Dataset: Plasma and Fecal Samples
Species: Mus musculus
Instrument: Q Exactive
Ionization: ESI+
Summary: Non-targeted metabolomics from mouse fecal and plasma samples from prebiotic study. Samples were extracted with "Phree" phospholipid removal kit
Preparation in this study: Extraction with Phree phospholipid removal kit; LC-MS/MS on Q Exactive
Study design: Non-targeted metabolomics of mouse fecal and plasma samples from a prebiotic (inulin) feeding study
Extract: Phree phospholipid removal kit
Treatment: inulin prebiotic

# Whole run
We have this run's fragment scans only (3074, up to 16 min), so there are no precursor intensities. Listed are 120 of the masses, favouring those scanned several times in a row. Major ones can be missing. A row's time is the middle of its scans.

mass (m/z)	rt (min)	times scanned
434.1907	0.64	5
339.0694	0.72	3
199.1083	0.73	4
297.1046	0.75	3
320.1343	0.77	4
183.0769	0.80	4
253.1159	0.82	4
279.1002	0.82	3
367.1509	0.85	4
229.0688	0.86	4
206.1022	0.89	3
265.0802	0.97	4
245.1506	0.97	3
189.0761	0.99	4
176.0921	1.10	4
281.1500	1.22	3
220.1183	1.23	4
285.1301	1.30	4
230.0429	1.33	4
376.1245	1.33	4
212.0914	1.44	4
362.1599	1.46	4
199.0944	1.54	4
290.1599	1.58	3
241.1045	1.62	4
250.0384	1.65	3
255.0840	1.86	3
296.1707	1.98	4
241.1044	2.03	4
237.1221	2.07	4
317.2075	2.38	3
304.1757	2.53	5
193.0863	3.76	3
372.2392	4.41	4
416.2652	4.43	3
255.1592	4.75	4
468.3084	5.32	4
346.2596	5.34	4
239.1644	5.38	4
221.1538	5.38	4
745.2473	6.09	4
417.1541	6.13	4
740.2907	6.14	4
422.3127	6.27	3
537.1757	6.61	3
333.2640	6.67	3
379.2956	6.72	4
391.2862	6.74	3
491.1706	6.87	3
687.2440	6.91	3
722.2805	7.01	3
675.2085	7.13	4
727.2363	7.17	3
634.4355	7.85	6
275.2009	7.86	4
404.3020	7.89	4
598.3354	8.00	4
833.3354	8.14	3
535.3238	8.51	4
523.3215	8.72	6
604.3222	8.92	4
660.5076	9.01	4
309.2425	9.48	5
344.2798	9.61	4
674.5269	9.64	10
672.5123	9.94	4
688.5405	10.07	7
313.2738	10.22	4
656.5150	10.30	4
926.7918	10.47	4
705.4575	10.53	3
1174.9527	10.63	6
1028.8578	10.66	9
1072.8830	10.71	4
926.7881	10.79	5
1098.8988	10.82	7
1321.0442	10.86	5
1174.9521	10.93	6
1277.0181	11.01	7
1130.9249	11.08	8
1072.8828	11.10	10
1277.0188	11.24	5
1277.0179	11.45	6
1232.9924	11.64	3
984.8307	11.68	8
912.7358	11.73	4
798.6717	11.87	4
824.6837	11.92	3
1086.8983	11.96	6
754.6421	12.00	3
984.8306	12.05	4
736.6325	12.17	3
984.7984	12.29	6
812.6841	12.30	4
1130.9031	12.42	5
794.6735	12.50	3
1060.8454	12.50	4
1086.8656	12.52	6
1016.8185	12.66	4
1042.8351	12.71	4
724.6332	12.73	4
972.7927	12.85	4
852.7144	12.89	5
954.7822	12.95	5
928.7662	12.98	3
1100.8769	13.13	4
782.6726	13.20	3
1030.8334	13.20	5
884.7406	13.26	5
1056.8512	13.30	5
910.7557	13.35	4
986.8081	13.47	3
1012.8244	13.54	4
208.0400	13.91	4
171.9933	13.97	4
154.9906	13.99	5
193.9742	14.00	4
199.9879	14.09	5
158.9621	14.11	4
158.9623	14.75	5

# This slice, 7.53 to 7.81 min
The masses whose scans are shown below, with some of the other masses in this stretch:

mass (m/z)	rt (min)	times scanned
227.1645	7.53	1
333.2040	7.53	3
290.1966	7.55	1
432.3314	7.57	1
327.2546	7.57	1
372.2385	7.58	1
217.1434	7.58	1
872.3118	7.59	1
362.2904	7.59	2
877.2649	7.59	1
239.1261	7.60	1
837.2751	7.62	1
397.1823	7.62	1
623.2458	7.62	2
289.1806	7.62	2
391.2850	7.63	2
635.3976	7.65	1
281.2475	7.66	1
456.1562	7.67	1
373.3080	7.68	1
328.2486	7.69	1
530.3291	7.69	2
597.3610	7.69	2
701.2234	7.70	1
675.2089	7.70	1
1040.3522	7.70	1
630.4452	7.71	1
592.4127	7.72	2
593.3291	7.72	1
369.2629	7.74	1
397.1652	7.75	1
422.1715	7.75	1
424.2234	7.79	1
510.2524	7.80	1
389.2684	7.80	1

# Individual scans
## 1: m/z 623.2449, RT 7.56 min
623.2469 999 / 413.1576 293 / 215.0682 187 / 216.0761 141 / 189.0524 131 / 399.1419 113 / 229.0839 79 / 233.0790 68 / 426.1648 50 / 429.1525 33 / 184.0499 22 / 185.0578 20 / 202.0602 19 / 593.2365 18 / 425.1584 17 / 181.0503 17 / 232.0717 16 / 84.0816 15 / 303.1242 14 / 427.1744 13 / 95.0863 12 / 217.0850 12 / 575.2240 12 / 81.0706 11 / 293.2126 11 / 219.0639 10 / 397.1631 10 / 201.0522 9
Fragments with one fitting formula: 84.0816 C5H10N+. Ranked ion formulas (unconfirmed): C32H40NaO11+ 0.09.

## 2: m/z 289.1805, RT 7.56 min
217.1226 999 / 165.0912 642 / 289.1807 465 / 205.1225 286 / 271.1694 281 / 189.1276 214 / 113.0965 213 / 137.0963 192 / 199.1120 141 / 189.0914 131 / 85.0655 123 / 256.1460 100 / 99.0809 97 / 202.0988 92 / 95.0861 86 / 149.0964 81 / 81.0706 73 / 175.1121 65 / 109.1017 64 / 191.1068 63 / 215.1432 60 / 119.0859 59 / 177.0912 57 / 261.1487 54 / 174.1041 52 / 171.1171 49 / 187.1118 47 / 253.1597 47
Ion formula C18H25O3+; adduct and structure open. (p = 0.99).
Annotated peaks:
81.0706 C6H9+
85.0655 C5H9O+
95.0861 C7H11+
99.0809 C6H11O+
109.1017 C8H13+
113.0965 C7H13O+
119.0859 C9H11+
137.0963 C9H13O+
149.0964 C10H13O+
165.0912 C10H13O2+
171.1171 C13H15+
175.1121 C12H15O+
177.0912 C11H13O2+
187.1118 C13H15O+
189.0914 C12H13O2+
189.1276 C13H17O+
191.1068 C12H15O2+ (C6H10O lost)
199.1120 C14H15O+ (C4H10O2 lost)
205.1225 C13H17O2+ (C5H8O lost)
215.1432 C15H19O+ (C3H6O2 lost)
217.1226 C14H17O2+ (C4H8O lost)
253.1597 C18H21O+ (2 H2O lost)
256.1460 C17H20O2+•
261.1487 C16H21O3+ (C2H4 lost)
271.1694 C18H23O2+ (H2O lost)
289.1807 C18H25O3+ precursor

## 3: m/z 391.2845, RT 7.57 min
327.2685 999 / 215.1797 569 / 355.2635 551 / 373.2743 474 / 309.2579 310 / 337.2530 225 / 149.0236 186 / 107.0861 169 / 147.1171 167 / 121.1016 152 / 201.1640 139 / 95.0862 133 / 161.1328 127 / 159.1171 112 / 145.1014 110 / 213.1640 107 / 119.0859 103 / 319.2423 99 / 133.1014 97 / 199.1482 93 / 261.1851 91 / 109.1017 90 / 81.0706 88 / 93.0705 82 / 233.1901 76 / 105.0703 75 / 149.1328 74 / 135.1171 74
Level 2: 12-Ketolithocholic acid | C24H38O4 | [M+H]+ | CC(CCC(=O)O)C1CCC2C3CCC4CC(O)CCC4(C)C3CC(=O)C12C. Class: Lipids and lipid-like molecules / Steroids and steroid derivatives.
Annotated peaks:
95.0862 C7H11+
105.0703 C8H9+
107.0861 C8H11+
109.1017 C8H13+
119.0859 C9H11+
121.1016 C9H13+
133.1014 C10H13+
135.1171 C10H15+
145.1014 C11H13+
147.1171 C11H15+
149.1328 C11H17+
159.1171 C12H15+
161.1328 C12H17+
199.1482 C15H19+
201.1640 C15H21+
213.1640 C16H21+
215.1797 C16H23+
261.1851 C17H25O2+
309.2579 C23H33+
319.2423 C24H31+
327.2685 C23H35O+ (CH2O2 + H2O lost)
337.2530 C24H33O+ (3 H2O lost)
355.2635 C24H35O2+ (2 H2O lost)
373.2743 C24H37O3+ (H2O lost)

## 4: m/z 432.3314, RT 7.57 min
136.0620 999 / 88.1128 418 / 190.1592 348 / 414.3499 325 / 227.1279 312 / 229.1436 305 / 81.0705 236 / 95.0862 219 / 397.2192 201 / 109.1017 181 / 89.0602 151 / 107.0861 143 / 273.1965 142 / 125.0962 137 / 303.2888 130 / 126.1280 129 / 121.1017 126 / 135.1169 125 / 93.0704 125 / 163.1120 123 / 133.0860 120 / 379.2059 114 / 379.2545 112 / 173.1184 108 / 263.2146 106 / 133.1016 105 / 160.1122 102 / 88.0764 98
Precursor loses C5H7NO3 to 303.2888. Fragments with one fitting formula: 173.1184 C9H17O3+, 160.1122 C11H14N+, 136.0620 C5H6N5+, 135.1169 C10H15+, 133.1016 C10H13+, 126.1280 C8H16N+, 121.1017 C9H13+, 109.1017 C8H13+, 107.0861 C8H11+, 95.0862 C7H11+, 93.0704 C7H9+, 89.0602 C4H9O2+, 88.1128 C5H14N+, 88.0764 C4H10NO+, 81.0705 C6H9+.

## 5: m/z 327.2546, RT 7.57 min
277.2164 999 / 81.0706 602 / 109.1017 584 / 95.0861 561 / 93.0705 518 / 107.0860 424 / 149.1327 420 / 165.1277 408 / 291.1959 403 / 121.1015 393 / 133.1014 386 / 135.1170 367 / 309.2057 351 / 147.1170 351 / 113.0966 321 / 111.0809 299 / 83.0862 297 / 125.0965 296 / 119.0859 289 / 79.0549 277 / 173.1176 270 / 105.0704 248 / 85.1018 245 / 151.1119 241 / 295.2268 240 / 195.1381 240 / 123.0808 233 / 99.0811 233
Likely formula C19H34O4 ([M+H]+, ion C19H35O4+). (p = 0.90).
Annotated peaks:
79.0549 C6H7+
81.0706 C6H9+
83.0862 C6H11+
85.1018 C6H13+
93.0705 C7H9+
95.0861 C7H11+
99.0811 C6H11O+
105.0704 C8H9+
107.0860 C8H11+
109.1017 C8H13+
111.0809 C7H11O+
113.0966 C7H13O+
119.0859 C9H11+
121.1015 C9H13+
123.0808 C8H11O+
125.0965 C8H13O+
133.1014 C10H13+
135.1170 C10H15+
147.1170 C11H15+
149.1327 C11H17+
151.1119 C10H15O+
165.1277 C11H17O+
173.1176 C9H17O3+
195.1381 C12H19O2+
277.2164 C18H29O2+
295.2268 C18H31O3+ (CH4O lost)

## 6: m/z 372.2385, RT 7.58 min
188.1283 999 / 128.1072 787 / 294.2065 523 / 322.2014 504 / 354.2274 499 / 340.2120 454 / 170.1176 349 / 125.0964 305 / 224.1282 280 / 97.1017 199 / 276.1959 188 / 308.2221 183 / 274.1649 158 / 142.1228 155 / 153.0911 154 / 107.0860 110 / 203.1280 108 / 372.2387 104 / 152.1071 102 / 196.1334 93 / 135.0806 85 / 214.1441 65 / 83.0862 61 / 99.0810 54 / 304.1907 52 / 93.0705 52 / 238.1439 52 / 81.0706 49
Likely formula C19H33NO6 ([M+H]+, ion C19H34NO6+). (p = 0.95).
Annotated peaks:
81.0706 C6H9+
83.0862 C6H11+
93.0705 C7H9+
97.1017 C7H13+
99.0810 C6H11O+
107.0860 C8H11+
125.0964 C8H13O+
128.1072 C7H14NO+
135.0806 C9H11O+
142.1228 C8H16NO+
152.1071 C9H14NO+
153.0911 C9H13O2+
170.1176 C9H16NO2+
188.1283 C9H18NO3+
196.1334 C11H18NO2+
203.1280 C10H19O4+
214.1441 C11H20NO3+
224.1282 C12H18NO3+
238.1439 C13H20NO3+
274.1649 C13H24NO5+ (C6H10O lost)
276.1959 C17H26NO2+
294.2065 C17H28NO3+ (C2H6O3 lost)
304.1907 C18H26NO3+
308.2221 C18H30NO3+ (CH2O2 + H2O lost)
322.2014 C18H28NO4+
340.2120 C18H30NO5+ (CH4O lost)
354.2274 C19H32NO5+ (H2O lost)
372.2387 C19H34NO6+ precursor

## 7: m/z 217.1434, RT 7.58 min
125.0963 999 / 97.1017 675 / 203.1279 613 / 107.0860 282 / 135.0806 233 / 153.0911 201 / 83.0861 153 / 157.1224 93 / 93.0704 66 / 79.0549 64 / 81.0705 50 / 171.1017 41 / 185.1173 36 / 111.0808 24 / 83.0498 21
[M+H]+ of C11H20O4, probably Dimethyl azelate, COC(=O)CCCCCCCC(=O)OC. (p = 0.71). Class: Fatty Acyls.
Annotated peaks:
79.0549 C6H7+
81.0705 C6H9+
83.0861 C6H11+
93.0704 C7H9+
97.1017 C7H13+
107.0860 C8H11+
125.0963 C8H13O+ (C3H8O3 lost)
135.0806 C9H11O+
153.0911 C9H13O2+
157.1224 C9H17O2+ (*CCCCCCCC(=O)OC)
171.1017 C9H15O3+ (C2H6O lost)
203.1279 C10H19O4+ (CH2 lost)
Structure candidates for C11H20O4 [M+H]+, most likely first:
Dimethyl azelate, COC(=O)CCCCCCCC(=O)OC: 71%
10-Methoxy-10-oxodecanoic acid, COC(=O)CCCCCCCCC(=O)O: 4%
not listed: 25%

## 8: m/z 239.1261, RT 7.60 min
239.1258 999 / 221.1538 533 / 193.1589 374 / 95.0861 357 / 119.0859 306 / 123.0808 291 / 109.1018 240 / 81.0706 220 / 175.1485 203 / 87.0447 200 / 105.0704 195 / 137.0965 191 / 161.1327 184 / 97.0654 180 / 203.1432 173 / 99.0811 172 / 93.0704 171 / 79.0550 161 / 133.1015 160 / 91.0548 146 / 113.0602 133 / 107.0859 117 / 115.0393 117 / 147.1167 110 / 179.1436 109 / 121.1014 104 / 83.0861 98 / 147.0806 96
Appears at about the same time as scan 7, and together they fit one molecule, C11H20O4, as [M+H]+ there and [M+Na]+ here. The ion is then C11H20NaO4+.
Annotated peaks:
79.0550 C6H7+
81.0706 C6H9+
83.0861 C6H11+
87.0447 C4H7O2+
91.0548 C7H7+
93.0704 C7H9+
95.0861 C7H11+
97.0654 C6H9O+
99.0811 C6H11O+
105.0704 C8H9+
107.0859 C8H11+
109.1018 C8H13+
113.0602 C6H9O2+
115.0393 C5H7O3+
119.0859 C9H11+
121.1014 C9H13+
123.0808 C8H11O+
133.1015 C10H13+
137.0965 C9H13O+
147.0806 C10H11O+
147.1167 C11H15+
239.1258 C11H20NaO4+ precursor

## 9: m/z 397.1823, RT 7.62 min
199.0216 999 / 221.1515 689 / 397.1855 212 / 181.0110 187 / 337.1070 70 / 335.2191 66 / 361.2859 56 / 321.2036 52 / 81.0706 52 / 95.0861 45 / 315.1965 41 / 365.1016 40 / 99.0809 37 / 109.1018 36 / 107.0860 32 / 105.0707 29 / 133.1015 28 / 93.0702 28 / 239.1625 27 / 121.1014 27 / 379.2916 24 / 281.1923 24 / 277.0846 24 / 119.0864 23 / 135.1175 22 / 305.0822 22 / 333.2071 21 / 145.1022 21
Ion formula probably C18H30NaO8+. This spectrum alone may not be enough to confirm it. (p = 0.56).
Annotated peaks:
81.0706 C6H9+
95.0861 C7H11+
181.0110 C6H6NaO5+
199.0216 C6H8NaO6+
221.1515 C12H22NaO2+
397.1855 C18H30NaO8+ precursor

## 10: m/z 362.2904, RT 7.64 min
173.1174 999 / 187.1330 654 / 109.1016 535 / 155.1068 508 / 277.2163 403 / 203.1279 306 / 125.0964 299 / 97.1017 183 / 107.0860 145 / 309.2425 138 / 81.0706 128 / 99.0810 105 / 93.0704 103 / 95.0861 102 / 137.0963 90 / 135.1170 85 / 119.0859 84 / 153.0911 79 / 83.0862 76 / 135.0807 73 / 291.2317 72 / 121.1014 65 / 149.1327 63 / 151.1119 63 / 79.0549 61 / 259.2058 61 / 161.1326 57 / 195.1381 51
Likely formula C19H36O5 ([M+NH4]+, ion C19H40NO5+). (p = 0.95). Class: Fatty Acyls.
Annotated peaks:
79.0549 C6H7+
81.0706 C6H9+
83.0862 C6H11+
93.0704 C7H9+
95.0861 C7H11+
97.1017 C7H13+
99.0810 C6H11O+
107.0860 C8H11+
109.1016 C8H13+
119.0859 C9H11+
121.1014 C9H13+
125.0964 C8H13O+
135.0807 C9H11O+
135.1170 C10H15+
137.0963 C9H13O+
149.1327 C11H17+
151.1119 C10H15O+
153.0911 C9H13O2+
155.1068 C9H15O2+
161.1326 C12H17+
173.1174 C9H17O3+
187.1330 C10H19O3+
195.1381 C12H19O2+
203.1279 C10H19O4+
259.2058 C18H27O+
277.2163 C18H29O2+
291.2317 C19H31O2+
309.2425 C19H33O3+ (2 H2O + NH3 lost)

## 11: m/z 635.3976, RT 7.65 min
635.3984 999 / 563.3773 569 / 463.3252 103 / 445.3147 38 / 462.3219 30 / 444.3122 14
Likely formula C30H60O12 ([M+Na]+, ion C30H60NaO12+). This ion alone may not settle the call. (p = 0.90).
Annotated peaks:
445.3147 C22H46NaO7+
563.3773 C27H56NaO10+ (C3H4O2 lost)
635.3984 C30H60NaO12+ precursor

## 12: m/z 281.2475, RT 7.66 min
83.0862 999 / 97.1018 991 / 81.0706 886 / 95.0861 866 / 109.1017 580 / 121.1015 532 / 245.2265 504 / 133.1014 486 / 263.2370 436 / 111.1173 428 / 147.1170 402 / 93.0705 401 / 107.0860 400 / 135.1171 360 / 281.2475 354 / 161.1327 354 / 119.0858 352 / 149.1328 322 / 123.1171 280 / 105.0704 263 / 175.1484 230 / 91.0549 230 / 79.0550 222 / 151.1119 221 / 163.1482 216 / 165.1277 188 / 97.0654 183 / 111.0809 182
Ion formula C18H33O2+; adduct and structure open. (p = 1.00). Class: Fatty Acyls.
Annotated peaks:
79.0550 C6H7+
81.0706 C6H9+
83.0862 C6H11+
91.0549 C7H7+
93.0705 C7H9+
95.0861 C7H11+
97.0654 C6H9O+
97.1018 C7H13+
105.0704 C8H9+
107.0860 C8H11+
109.1017 C8H13+
111.0809 C7H11O+
111.1173 C8H15+
119.0858 C9H11+
121.1015 C9H13+
123.1171 C9H15+
133.1014 C10H13+
135.1171 C10H15+
147.1170 C11H15+
149.1328 C11H17+
151.1119 C10H15O+
163.1482 C12H19+
165.1277 C11H17O+
245.2265 C18H29+ (2 H2O lost)
263.2370 C18H31O+ (H2O lost)
281.2475 C18H33O2+ precursor

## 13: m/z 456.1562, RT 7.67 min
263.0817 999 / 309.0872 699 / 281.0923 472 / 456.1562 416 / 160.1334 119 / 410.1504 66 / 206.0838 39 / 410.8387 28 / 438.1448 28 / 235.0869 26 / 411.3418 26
Likely formula C26H21N3O5 ([M+H]+, ion C26H22N3O5+). (p = 0.96).
Annotated peaks:
263.0817 C16H11N2O2+
281.0923 C16H13N2O3+
309.0872 C17H13N2O4+
410.1504 C25H20N3O3+ (CH2O2 lost)
456.1562 C26H22N3O5+ precursor
Structure candidates for C26H21N3O5 [M+H]+, most likely first:
O=C(NC(Cc1ccccc1)C(=O)O)c1cc2c([nH]c3ccccc32)c(-c2ccc(CO)o2)n1 (in silico): 20%
not listed: 80%

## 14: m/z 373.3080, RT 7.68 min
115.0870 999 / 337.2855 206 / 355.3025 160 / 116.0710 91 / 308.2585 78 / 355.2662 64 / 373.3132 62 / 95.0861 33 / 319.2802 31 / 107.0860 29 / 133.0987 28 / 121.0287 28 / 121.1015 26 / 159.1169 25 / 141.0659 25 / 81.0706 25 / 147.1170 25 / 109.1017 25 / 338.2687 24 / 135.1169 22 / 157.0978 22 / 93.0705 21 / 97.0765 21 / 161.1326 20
Likely formula C20H40N2O4 ([M+H]+, ion C20H41N2O4+). (p = 0.97). Class: Carboxylic acids and derivatives.
Annotated peaks:
115.0870 C5H11N2O+
116.0710 C5H10NO2+
308.2585 C19H34NO2+
337.2855 C20H37N2O2+ (2 H2O lost)

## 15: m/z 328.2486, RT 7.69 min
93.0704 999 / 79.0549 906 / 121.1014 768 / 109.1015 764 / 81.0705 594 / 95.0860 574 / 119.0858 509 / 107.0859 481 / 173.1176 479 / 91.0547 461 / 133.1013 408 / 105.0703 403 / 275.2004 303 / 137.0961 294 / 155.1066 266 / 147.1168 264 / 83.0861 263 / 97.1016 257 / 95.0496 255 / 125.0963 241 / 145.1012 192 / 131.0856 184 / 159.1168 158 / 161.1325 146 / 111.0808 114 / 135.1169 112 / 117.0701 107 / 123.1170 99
Ion formula C18H34NO4+; adduct and structure open. (p = 1.00).
Annotated peaks:
79.0549 C6H7+
81.0705 C6H9+
83.0861 C6H11+
91.0547 C7H7+
93.0704 C7H9+
95.0496 C6H7O+
95.0860 C7H11+
97.1016 C7H13+
105.0703 C8H9+
107.0859 C8H11+
109.1015 C8H13+
111.0808 C7H11O+
117.0701 C9H9+
119.0858 C9H11+
121.1014 C9H13+
123.1170 C9H15+
125.0963 C8H13O+
131.0856 C10H11+
133.1013 C10H13+
135.1169 C10H15+
137.0961 C9H13O+
145.1012 C11H13+
147.1168 C11H15+
155.1066 C9H15O2+
159.1168 C12H15+
161.1325 C12H17+
173.1176 C9H17O3+
275.2004 C18H27O2+ (2 H2O + NH3 lost)

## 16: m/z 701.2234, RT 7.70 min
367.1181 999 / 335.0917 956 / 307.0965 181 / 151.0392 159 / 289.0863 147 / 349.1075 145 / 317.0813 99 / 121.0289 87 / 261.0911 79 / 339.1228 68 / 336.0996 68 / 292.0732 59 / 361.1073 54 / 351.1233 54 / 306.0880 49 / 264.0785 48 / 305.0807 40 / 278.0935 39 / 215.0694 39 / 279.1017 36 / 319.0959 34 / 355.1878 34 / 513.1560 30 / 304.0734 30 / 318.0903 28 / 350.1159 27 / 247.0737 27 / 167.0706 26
Ranked ion formulas (unconfirmed): C38H37O13+ 0.69. Top candidate: [M+H]+ of C38H36O13. If C38H37O13+: peaks explained: 367.1181 C21H19O6+, 361.1073 C22H17O5+, 351.1233 C21H19O5+, 349.1075 C21H17O5+, 339.1228 C20H19O5+, 335.0917 C20H15O5+, 317.0813 C20H13O4+, 307.0965 C19H15O4+, 289.0863 C19H13O3+, 261.0911 C18H13O2+, 151.0392 C8H7O3+, 121.0289 C7H5O2+.

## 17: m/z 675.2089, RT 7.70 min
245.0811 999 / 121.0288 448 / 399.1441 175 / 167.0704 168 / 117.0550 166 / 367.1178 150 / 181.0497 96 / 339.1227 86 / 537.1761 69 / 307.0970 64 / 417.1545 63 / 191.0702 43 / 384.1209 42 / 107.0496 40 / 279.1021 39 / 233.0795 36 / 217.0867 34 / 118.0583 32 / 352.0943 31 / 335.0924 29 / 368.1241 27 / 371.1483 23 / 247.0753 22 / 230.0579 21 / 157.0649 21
Ion formula probably C36H35O13+. (p = 0.61).
Annotated peaks:
117.0550 C5H9O3+
121.0288 C7H5O2+
167.0704 C9H11O3+
181.0497 C9H9O4+
191.0702 C11H11O3+
245.0811 C14H13O4+
307.0970 C19H15O4+
339.1227 C20H19O5+
367.1178 C21H19O6+
399.1441 C22H23O7+
417.1545 C22H25O8+
537.1761 C29H29O10+

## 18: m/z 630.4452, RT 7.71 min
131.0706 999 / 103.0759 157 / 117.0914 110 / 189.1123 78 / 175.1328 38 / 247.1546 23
Likely formula C30H60O12 ([M+NH4]+, ion C30H64NO12+). (p = 0.92).
Annotated peaks:
103.0759 C5H11O2+
117.0914 C6H13O2+
131.0706 C6H11O3+
189.1123 C9H17O4+
Structure candidates for C30H60O12 [M+NH4]+, most likely first:
CC(O)COC(C)COC(C)COC(C)COC(C)COC(C)COC(C)COC(C)COC(C)COC(C)C(=O)O (in silico): 17%
CC(O)COC(C)COC(C)COC(C)COC(C)COC(C)COC(C)COC(C)COC(C)COCCC(=O)O: 6%
not listed: 77%

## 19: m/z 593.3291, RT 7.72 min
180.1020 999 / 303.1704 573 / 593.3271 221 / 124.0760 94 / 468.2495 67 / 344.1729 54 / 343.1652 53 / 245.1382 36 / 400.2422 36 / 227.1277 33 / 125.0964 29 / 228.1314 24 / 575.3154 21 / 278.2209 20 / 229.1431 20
Fragments with one fitting formula: 124.0760 C7H10NO+.

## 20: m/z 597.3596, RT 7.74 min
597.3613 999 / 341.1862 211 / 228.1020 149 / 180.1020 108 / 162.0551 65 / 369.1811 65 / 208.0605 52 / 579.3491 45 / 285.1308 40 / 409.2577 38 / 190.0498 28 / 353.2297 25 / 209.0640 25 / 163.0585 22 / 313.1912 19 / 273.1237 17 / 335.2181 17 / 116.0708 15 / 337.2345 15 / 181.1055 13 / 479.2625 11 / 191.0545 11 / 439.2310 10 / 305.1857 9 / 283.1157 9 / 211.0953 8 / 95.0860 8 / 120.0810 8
Ion formula probably C30H54NaO10+. This scan alone may not settle the call.

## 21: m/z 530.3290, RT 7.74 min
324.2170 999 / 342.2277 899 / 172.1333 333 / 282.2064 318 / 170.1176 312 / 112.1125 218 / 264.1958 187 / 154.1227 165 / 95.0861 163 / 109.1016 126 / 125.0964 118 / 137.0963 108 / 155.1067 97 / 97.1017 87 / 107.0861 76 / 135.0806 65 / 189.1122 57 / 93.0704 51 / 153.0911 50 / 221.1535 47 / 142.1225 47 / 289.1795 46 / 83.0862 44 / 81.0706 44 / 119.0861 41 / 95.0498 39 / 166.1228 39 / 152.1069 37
Fragments with one fitting formula: 137.0963 C9H13O+, 125.0964 C8H13O+, 112.1125 C7H14N+, 109.1016 C8H13+, 107.0861 C8H11+, 97.1017 C7H13+, 95.0861 C7H11+, 93.0704 C7H9+.

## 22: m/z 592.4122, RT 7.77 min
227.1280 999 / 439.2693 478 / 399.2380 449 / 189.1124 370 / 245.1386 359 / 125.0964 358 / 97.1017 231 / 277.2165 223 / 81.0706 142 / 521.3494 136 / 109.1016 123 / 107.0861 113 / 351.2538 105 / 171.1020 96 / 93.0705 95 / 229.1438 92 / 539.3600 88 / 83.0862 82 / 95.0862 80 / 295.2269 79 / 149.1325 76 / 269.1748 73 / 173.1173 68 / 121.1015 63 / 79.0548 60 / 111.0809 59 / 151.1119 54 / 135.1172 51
Fragments with one fitting formula: 171.1020 C9H15O3+, 149.1325 C11H17+, 135.1172 C10H15+, 125.0964 C8H13O+, 121.1015 C9H13+, 111.0809 C7H11O+, 109.1016 C8H13+, 107.0861 C8H11+, 97.1017 C7H13+, 95.0862 C7H11+, 93.0705 C7H9+, 83.0862 C6H11+, 81.0706 C6H9+, 79.0548 C6H7+.

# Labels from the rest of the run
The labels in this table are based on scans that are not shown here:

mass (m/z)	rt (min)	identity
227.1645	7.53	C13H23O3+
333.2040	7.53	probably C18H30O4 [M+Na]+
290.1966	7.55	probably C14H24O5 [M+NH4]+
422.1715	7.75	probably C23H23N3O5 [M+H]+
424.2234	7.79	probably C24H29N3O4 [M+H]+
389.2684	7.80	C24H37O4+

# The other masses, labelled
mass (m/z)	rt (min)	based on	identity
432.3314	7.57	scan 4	unlabelled
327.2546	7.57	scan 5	probably C19H34O4 [M+H]+
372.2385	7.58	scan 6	probably C19H33NO6 [M+H]+
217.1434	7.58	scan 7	likely Dimethyl azelate, C11H20O4 [M+H]+
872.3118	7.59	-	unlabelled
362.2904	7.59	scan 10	probably C19H36O5 [M+NH4]+
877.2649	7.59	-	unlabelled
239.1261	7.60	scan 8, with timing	probably [M+Na]+ of the molecule that gives 217.1434 (likely Dimethyl azelate)
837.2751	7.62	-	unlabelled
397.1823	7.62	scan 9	tentatively C18H30NaO8+
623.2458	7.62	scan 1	unlabelled
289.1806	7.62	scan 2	C18H25O3+
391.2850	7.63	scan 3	putatively 12-Ketolithocholic acid, C24H38O4 [M+H]+
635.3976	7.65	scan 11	probably C30H60O12 [M+Na]+
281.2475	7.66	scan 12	C18H33O2+
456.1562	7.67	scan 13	probably C26H21N3O5 [M+H]+
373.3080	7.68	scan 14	probably C20H40N2O4 [M+H]+
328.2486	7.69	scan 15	C18H34NO4+
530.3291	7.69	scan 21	unlabelled
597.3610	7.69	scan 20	tentatively C30H54NaO10+
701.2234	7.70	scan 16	unlabelled
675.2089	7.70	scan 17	tentatively C36H35O13+
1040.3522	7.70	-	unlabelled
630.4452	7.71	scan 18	probably C30H60O12 [M+NH4]+
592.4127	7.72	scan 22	unlabelled
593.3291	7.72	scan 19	unlabelled
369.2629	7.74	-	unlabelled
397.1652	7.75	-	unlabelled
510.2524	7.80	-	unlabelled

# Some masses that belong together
- At 7.58 min, 2 masses probably come from one molecule, likely Dimethyl azelate (C11H20O4): 217.1434 [M+H]+ and 239.1261 [M+Na]+.